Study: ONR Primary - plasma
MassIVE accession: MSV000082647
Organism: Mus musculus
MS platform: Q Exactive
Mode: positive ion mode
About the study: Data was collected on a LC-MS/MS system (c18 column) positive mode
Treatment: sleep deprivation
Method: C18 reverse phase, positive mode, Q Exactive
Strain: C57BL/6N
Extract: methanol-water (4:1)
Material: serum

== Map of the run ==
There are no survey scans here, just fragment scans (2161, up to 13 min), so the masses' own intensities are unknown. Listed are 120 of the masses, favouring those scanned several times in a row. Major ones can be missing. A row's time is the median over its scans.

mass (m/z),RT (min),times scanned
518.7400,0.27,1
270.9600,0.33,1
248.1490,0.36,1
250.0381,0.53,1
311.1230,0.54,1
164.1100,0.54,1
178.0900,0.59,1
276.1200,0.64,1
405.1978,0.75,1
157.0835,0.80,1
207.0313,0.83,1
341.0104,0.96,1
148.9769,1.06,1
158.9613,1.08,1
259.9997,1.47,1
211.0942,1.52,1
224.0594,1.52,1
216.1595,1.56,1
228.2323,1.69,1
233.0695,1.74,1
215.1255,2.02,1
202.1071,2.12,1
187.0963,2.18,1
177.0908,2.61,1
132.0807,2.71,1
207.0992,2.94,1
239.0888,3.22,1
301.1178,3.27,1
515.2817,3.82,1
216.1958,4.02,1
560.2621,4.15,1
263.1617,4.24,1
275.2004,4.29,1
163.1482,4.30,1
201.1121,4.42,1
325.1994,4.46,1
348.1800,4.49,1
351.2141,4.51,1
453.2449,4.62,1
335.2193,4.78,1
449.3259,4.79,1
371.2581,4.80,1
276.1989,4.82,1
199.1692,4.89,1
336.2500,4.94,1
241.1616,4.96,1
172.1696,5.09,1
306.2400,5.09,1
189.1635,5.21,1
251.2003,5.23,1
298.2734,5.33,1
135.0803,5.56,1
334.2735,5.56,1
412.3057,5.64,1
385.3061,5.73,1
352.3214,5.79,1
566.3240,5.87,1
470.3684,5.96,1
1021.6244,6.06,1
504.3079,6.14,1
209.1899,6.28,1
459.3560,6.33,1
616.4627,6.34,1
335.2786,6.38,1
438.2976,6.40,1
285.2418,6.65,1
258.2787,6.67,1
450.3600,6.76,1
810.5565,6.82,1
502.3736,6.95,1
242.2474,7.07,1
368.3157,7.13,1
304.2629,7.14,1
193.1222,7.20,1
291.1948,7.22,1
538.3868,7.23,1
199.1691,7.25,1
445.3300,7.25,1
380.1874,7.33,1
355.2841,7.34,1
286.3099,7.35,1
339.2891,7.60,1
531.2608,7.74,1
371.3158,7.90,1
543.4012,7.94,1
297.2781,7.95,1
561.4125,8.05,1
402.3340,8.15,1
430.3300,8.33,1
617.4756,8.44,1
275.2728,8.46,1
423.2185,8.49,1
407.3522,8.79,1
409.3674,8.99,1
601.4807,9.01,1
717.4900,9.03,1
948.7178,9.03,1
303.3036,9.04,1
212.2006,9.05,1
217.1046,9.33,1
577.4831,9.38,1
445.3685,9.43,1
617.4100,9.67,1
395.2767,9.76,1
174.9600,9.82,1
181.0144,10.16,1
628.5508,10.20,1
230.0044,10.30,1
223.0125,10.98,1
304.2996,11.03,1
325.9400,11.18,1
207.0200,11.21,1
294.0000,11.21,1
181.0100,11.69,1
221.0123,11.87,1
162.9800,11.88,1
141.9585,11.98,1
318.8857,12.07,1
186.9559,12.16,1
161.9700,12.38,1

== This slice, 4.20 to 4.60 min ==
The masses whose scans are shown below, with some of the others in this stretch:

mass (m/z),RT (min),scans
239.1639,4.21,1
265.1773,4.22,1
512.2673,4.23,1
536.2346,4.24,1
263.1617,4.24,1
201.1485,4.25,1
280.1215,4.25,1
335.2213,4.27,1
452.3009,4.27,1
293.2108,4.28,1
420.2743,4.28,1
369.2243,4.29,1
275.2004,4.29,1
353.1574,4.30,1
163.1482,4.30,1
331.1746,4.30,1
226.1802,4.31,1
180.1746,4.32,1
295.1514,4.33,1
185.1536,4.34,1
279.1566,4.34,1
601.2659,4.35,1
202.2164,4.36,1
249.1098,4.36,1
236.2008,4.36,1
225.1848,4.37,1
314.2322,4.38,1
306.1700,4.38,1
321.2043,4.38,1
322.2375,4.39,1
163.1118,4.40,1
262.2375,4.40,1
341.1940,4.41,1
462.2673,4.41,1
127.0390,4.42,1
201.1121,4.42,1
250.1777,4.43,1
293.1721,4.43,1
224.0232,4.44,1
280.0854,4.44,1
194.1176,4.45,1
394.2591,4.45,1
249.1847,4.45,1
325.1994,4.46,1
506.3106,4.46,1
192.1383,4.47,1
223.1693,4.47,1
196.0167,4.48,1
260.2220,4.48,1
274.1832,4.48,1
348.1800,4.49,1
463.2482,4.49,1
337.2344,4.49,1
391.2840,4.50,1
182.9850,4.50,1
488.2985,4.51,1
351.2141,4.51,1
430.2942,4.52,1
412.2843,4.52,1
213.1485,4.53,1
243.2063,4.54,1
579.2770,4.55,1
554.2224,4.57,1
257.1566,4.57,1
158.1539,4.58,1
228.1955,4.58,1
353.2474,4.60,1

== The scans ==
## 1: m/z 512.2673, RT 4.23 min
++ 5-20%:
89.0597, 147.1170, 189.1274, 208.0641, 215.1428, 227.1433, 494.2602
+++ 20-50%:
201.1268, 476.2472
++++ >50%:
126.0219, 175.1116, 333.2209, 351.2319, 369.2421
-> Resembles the [M+H]+ spectrum of a known compound (CC(CCC(=O)NCCS(=O)(=O)O)C1CCC2C3C=CC4CC(=O)CCC4(C)C3CC(O)C12C, m/z 496.2727); the precursor differs by +O. So [M+H]+ of C26H41NO7S. The link is tentative.
Peak assignments: 476.2472 = C26H38NO5S+ (2 H2O lost) | 369.2421 = C24H33O3+ | 351.2319 = C24H31O2+ | 333.2209 = C24H29O+ | 227.1433 = C16H19O+ | 215.1428 = C15H19O+ | 208.0641 = C7H14NO4S+ | 201.1268 = C14H17O+ | 189.1274 = C13H17O+ | 175.1116 = C12H15O+ | 147.1170 = C11H15+ | 126.0219 = C2H8NO3S+

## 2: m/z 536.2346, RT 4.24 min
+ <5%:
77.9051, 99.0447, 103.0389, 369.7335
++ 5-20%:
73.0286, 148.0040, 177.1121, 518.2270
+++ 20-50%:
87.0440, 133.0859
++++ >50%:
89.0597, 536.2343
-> By mass alone: 133.0859 C6H13O3+, 103.0389 C4H7O3+, 99.0447 C5H7O2+, 89.0597 C4H9O2+, 87.0440 C4H7O2+, 73.0286 C3H5O2+. Commonly read as 133.0859 (polyethylene glycol unit), 89.0597 (polyethylene glycol unit), though other structures fit.

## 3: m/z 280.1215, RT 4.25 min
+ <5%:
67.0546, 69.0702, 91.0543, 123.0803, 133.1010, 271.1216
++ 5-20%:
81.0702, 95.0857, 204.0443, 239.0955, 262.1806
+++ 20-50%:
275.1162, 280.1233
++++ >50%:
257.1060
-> By mass alone: 95.0857 C7H11+, 81.0702 C6H9+.

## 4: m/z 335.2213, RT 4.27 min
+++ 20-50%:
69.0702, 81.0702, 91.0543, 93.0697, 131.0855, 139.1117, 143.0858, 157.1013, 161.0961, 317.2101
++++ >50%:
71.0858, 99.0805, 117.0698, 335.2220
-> The ion is C20H31O4+. Estimated probability 1.00.
Peak assignments: 335.2220 = precursor | 317.2101 = C20H29O3+ (H2O lost) | 161.0961 = C11H13O+ | 157.1013 = C12H13+ | 143.0858 = C11H11+ | 139.1117 = C9H15O+ | 131.0855 = C10H11+ | 117.0698 = C9H9+ | 99.0805 = C6H11O+ | 93.0697 = C7H9+ | 91.0543 = C7H7+ | 81.0702 = C6H9+ | 71.0858 = C5H11+ | 69.0702 = C5H9+

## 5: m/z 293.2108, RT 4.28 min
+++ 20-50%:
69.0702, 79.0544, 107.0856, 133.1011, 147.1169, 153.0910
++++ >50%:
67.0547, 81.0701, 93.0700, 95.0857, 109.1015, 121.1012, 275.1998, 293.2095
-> The ion is C18H29O3+. Estimated probability 1.00. Class: Fatty Acyls.
Peak assignments: 293.2095 = precursor | 275.1998 = C18H27O2+ (H2O lost) | 153.0910 = C9H13O2+ | 147.1169 = C11H15+ | 133.1011 = C10H13+ | 121.1012 = C9H13+ | 109.1015 = C8H13+ | 107.0856 = C8H11+ | 95.0857 = C7H11+ | 93.0700 = C7H9+ | 81.0701 = C6H9+ | 79.0544 = C6H7+ | 69.0702 = C5H9+ | 67.0547 = C5H7+

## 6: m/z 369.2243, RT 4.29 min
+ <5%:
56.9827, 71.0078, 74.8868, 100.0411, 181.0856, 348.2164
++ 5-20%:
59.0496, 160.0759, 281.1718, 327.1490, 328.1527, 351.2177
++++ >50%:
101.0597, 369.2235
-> By mass alone: 101.0597 C5H9O2+, 59.0496 C3H7O+.

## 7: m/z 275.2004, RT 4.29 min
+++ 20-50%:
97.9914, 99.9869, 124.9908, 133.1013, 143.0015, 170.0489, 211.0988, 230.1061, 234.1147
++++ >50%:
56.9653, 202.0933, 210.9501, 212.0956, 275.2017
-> The ion is C18H27O2+. Another ion of the same compound would help confirm this. Some main peaks are unassigned, so the spectrum may be mixed.

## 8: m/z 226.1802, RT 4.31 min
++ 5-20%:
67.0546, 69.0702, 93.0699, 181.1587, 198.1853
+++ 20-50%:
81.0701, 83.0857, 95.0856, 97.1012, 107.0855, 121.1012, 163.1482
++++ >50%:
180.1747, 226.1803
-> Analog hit: FA 13:1;O2 | [M+H-H2O]+ | delta -0.9840 | +HN -O. That gives C13H24NO2+. Probably O replaced by NH (such as acid to amide); the site is not known. Treat the relationship as a lead only.
Peak assignments: 226.1803 = precursor | 181.1587 = C12H21O+ (CH3NO lost) | 180.1747 = C12H22N+ (CH2O2 lost) | 163.1482 = C12H19+ (CH5NO2 lost) | 121.1012 = C9H13+ | 107.0855 = C8H11+ | 97.1012 = C7H13+ | 95.0856 = C7H11+ | 93.0699 = C7H9+ | 83.0857 = C6H11+ | 81.0701 = C6H9+ | 69.0702 = C5H9+ | 67.0546 = C5H7+

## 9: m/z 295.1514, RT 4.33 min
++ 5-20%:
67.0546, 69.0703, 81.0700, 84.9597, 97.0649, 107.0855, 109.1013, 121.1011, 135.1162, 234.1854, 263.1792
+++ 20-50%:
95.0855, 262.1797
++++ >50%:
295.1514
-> The ion is C14H24NaO5+. Another ion of the same compound would help confirm this. Estimated probability 0.96.
Peak assignments: 295.1514 = precursor | 135.1162 = C10H15+ | 121.1011 = C9H13+ | 109.1013 = C8H13+ | 107.0855 = C8H11+ | 97.0649 = C6H9O+ | 95.0855 = C7H11+ | 81.0700 = C6H9+ | 69.0703 = C5H9+ | 67.0546 = C5H7+

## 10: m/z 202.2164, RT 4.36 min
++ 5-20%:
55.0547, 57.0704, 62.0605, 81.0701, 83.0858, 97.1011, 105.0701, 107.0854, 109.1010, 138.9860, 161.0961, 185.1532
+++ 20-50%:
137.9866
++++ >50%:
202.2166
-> Tentative composition C12H28NO+.

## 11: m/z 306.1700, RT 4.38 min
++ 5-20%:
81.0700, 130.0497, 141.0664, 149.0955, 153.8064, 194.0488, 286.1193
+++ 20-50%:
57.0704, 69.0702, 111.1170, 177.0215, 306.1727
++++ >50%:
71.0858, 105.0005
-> By mass alone: 141.0664 C6H9N2O2+, 130.0497 C5H8NO3+, 111.1170 C8H15+, 81.0700 C6H9+, 71.0858 C5H11+, 69.0702 C5H9+, 57.0704 C4H9+.

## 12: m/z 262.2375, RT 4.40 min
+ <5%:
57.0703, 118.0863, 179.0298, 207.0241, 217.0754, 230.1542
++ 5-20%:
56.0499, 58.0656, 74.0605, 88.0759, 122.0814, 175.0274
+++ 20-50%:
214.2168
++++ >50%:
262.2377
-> Tentatively N,N-bis(2-hydroxyethyl)decan-1-amine oxide, CCCCCCCCCC[N+]([O-])(CCO)CCO or a related isomer (C14H31NO3, [M+H]+). Estimated probability 0.60.
Peak assignments: 262.2377 = precursor | 214.2168 = C13H28NO+ (CH4O2 lost) | 122.0814 = C4H12NO3+ | 118.0863 = C5H12NO2+ | 88.0759 = C4H10NO+ | 74.0605 = C3H8NO+ | 58.0656 = C3H8N+ | 57.0703 = C4H9+ | 56.0499 = C3H6N+

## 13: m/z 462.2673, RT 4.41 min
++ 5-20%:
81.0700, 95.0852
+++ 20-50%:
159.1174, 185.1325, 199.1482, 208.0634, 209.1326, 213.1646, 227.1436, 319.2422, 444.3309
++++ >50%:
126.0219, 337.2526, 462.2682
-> Tentative composition C26H40NO4S+. Estimated probability 0.64.
Peak assignments: 462.2682 = precursor | 337.2526 = C24H33O+ | 319.2422 = C24H31+ | 227.1436 = C16H19O+ | 213.1646 = C16H21+ | 209.1326 = C16H17+ | 208.0634 = C7H14NO4S+ | 199.1482 = C15H19+ | 185.1325 = C14H17+ | 159.1174 = C12H15+ | 126.0219 = C2H8NO3S+ | 95.0852 = C7H11+ | 81.0700 = C6H9+

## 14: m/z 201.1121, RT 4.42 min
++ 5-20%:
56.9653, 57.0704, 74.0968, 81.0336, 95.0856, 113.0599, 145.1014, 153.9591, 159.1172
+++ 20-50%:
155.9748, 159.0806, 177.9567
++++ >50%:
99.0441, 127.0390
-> Likely formula C10H16O4 ([M+H]+, ion C10H17O4+). Estimated probability 0.79.
Peak assignments: 127.0390 = C6H7O3+ (C4H10O lost) | 113.0599 = C6H9O2+ (C4H8O2 lost) | 99.0441 = C5H7O2+ | 95.0856 = C7H11+ | 81.0336 = C5H5O+ | 57.0704 = C4H9+

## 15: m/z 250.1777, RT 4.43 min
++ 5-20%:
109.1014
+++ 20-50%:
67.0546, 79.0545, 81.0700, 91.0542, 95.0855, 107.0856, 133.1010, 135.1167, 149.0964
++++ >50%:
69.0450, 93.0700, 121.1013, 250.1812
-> By mass alone: 109.1014 C8H13+, 95.0855 C7H11+, 81.0700 C6H9+, 67.0546 C5H7+.

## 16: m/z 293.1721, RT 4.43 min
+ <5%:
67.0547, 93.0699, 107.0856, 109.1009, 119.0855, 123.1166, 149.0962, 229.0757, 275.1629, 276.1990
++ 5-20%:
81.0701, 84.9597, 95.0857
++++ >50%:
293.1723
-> The ion is C15H26NaO4+. Another ion of the same compound would help confirm this. Estimated probability 0.98.
Peak assignments: 293.1723 = precursor | 149.0962 = C10H13O+ | 123.1166 = C9H15+ | 119.0855 = C9H11+ | 109.1009 = C8H13+ | 107.0856 = C8H11+ | 95.0857 = C7H11+ | 93.0699 = C7H9+ | 81.0701 = C6H9+ | 67.0547 = C5H7+

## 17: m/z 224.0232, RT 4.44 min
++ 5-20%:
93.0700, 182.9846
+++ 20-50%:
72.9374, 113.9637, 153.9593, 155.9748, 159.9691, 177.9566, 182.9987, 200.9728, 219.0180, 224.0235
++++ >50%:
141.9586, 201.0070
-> Reads as inorganic or metal-containing ion. This scan alone may not settle the call. Estimated probability 0.78.

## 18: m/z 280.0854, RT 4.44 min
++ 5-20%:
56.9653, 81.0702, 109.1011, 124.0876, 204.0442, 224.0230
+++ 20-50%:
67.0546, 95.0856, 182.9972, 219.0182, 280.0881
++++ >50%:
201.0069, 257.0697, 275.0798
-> Reads as metal adduct ion. Estimated probability 0.61.

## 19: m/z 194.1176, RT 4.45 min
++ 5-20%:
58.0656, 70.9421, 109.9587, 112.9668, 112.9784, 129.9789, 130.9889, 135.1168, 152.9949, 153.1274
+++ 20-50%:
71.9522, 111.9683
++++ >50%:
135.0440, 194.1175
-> Likely formula C11H16NO2 ([M]+, ion C11H16NO2+).

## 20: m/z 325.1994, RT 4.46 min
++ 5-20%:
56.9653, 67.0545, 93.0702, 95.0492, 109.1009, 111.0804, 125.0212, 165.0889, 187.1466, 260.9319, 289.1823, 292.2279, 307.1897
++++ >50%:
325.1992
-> Tentative composition C18H29O5+. The call may need more than this one scan.

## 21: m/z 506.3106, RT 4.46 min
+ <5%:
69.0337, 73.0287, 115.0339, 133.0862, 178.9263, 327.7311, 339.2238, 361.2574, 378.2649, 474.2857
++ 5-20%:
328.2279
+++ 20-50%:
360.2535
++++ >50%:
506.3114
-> Likely formula C28H43NO7 ([M+H]+, ion C28H44NO7+). Estimated probability 0.85.
Peak assignments: 506.3114 = precursor | 474.2857 = C27H40NO6+ (CH4O lost) | 378.2649 = C22H36NO4+ | 360.2535 = C22H34NO3+ | 328.2279 = C21H30NO2+

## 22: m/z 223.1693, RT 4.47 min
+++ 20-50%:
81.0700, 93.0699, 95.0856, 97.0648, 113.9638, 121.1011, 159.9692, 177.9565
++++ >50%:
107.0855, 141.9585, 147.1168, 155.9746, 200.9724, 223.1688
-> Tentative composition C14H23O2+. Estimated probability 0.57.
Peak assignments: 223.1688 = precursor | 147.1168 = C11H15+ (C3H8O2 lost) | 121.1011 = C9H13+ | 107.0855 = C8H11+ | 97.0648 = C6H9O+ | 95.0856 = C7H11+ | 93.0699 = C7H9+ | 81.0700 = C6H9+

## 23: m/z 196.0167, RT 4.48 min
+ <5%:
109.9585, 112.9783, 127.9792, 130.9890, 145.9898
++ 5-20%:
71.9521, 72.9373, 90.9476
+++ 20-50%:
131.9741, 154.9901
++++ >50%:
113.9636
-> Reads as inorganic or metal-containing ion. Estimated probability 0.80.

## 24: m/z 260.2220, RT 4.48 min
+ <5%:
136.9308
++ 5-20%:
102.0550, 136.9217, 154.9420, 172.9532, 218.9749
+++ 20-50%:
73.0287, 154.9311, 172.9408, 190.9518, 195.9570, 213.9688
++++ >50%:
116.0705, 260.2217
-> Tentatively CCCCCCCCCCNC(C(=O)O)C(C)O or a related isomer (C14H29NO3, [M+H]+).

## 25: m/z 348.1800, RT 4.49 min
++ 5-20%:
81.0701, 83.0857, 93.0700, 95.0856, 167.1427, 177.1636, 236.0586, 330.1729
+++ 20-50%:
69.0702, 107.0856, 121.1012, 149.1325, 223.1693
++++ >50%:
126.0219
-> Tentative composition C19H26NO5+. The call may need more than this one scan. Estimated probability 0.66.
Peak assignments: 223.1693 = C14H23O2+ | 177.1636 = C13H21+ | 167.1427 = C11H19O+ | 149.1325 = C11H17+ | 121.1012 = C9H13+ | 107.0856 = C8H11+ | 95.0856 = C7H11+ | 93.0700 = C7H9+ | 83.0857 = C6H11+ | 81.0701 = C6H9+ | 69.0702 = C5H9+

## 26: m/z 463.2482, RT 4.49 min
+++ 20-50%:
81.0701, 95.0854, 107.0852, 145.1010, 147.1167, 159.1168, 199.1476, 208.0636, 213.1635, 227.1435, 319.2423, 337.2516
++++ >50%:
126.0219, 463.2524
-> By mass alone: 159.1168 C12H15+, 147.1167 C11H15+, 145.1010 C11H13+, 107.0852 C8H11+, 95.0854 C7H11+, 81.0701 C6H9+.

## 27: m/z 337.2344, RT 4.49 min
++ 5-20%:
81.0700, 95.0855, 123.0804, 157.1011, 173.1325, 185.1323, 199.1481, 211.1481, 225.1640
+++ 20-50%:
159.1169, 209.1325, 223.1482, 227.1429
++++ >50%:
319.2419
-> Tentative composition C18H34NaO4+. The call may need more than this one scan. Estimated probability 0.59.
Peak assignments: 199.1481 = C15H19+ | 185.1323 = C14H17+ | 173.1325 = C13H17+ | 159.1169 = C12H15+ | 157.1011 = C12H13+ | 123.0804 = C8H11O+ | 95.0855 = C7H11+ | 81.0700 = C6H9+

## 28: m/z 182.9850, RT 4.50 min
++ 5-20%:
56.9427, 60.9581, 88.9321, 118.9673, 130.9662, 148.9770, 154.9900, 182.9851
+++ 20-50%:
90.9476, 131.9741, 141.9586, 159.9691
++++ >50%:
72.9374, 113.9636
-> Reads as inorganic or metal-containing ion. Estimated probability 0.80.

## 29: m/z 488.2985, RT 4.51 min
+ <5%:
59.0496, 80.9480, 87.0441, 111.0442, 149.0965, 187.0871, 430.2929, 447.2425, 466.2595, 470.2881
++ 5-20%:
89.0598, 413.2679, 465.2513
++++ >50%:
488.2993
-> Likely formula C26H43NO6 ([M+Na]+, ion C26H43NNaO6+).

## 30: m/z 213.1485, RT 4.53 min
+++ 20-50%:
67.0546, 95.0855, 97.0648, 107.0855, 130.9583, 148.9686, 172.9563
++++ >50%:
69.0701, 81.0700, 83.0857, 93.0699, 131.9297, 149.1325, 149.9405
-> Tentatively Dodecanedioic acid, O=C(O)CCCCCCCCCCC(=O)O or a related isomer (C12H22O4, [M+H-H2O]+). Estimated probability 0.69.
Peak assignments: 149.1325 = C11H17+ (CH2O2 + H2O lost) | 107.0855 = C8H11+ | 97.0648 = C6H9O+ | 95.0855 = C7H11+ | 93.0699 = C7H9+ | 83.0857 = C6H11+ | 81.0700 = C6H9+ | 69.0701 = C5H9+ | 67.0546 = C5H7+

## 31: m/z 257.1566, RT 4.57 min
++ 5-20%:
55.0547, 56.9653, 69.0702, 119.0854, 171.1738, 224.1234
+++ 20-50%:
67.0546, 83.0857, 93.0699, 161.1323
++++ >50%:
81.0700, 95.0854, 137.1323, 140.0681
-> Tentative composition C14H25O2S+. This scan alone may not settle the call. Estimated probability 0.67.
Peak assignments: 171.1738 = C11H23O+ (C3H2OS lost) | 161.1323 = C12H17+ | 137.1323 = C10H17+ | 119.0854 = C9H11+ | 95.0854 = C7H11+ | 93.0699 = C7H9+ | 83.0857 = C6H11+ | 81.0700 = C6H9+ | 69.0702 = C5H9+ | 67.0546 = C5H7+ | 55.0547 = C4H7+

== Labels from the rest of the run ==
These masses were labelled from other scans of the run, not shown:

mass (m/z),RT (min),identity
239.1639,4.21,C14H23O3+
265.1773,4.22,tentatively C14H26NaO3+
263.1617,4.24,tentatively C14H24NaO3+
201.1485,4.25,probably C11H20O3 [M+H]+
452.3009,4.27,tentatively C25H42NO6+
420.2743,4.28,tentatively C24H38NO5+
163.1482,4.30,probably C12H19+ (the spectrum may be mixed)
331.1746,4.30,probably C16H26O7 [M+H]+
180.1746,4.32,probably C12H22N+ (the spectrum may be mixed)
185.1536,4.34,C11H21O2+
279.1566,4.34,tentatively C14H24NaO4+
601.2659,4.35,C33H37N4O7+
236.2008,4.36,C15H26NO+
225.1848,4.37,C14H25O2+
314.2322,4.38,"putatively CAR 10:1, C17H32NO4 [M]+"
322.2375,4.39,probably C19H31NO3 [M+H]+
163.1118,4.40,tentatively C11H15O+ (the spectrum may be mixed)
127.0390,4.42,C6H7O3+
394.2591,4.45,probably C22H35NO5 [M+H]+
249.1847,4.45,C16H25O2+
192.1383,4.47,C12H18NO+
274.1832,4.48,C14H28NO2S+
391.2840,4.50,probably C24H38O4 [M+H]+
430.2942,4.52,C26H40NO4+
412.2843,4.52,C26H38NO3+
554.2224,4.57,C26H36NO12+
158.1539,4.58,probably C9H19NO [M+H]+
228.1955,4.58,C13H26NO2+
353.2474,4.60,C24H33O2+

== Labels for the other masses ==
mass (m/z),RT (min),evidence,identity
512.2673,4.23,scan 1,probably C26H41NO7S [M+H]+
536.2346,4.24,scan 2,no label
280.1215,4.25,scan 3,no label
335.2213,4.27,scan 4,C20H31O4+
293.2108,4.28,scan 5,C18H29O3+
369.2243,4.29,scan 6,no label
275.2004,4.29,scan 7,probably C18H27O2+ (the spectrum may be mixed)
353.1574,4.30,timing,probably [M+Na]+ of the molecule that gives 331.1746 (C16H26O7)
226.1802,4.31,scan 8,C13H24NO2+
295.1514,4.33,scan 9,probably C14H24NaO5+
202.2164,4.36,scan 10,tentatively C12H28NO+
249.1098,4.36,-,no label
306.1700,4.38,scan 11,no label
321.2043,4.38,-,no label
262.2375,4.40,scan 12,"tentatively N,N-bis(2-hydroxyethyl)decan-1-amine oxide or an isomer, C14H31NO3 [M+H]+, usually a lab contaminant"
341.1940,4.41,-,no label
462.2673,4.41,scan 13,tentatively C26H40NO4S+
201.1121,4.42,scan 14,probably C10H16O4 [M+H]+
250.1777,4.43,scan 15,no label
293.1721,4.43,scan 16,probably C15H26NaO4+
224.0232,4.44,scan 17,probably an inorganic or metal-containing ion
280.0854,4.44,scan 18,probably a metal adduct ion
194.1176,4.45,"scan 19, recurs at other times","probably C11H16NO2 [M]+ (perhaps background, or a peak's tail)"
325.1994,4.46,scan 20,tentatively C18H29O5+
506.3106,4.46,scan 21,probably C28H43NO7 [M+H]+
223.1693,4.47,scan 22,tentatively C14H23O2+
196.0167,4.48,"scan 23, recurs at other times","probably an inorganic or metal-containing ion (perhaps background, or a peak's tail)"
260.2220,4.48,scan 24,"tentatively CCCCCCCCCCNC(C(=O)O)C(C)O or an isomer, C14H29NO3 [M+H]+"
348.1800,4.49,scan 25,tentatively C19H26NO5+
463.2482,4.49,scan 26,no label
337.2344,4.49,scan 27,tentatively C18H34NaO4+
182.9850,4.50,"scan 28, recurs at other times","probably an inorganic or metal-containing ion (perhaps background, or a peak's tail)"
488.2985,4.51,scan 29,probably C26H43NO6 [M+Na]+
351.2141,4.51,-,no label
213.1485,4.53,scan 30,"tentatively Dodecanedioic acid or an isomer, C12H22O4 [M+H-H2O]+"
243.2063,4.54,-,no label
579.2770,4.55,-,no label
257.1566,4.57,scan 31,tentatively C14H25O2S+

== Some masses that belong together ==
- At 4.30 min, 2 masses probably come from one molecule, C16H26O7: 331.1746 [M+H]+ and 353.1574 [M+Na]+.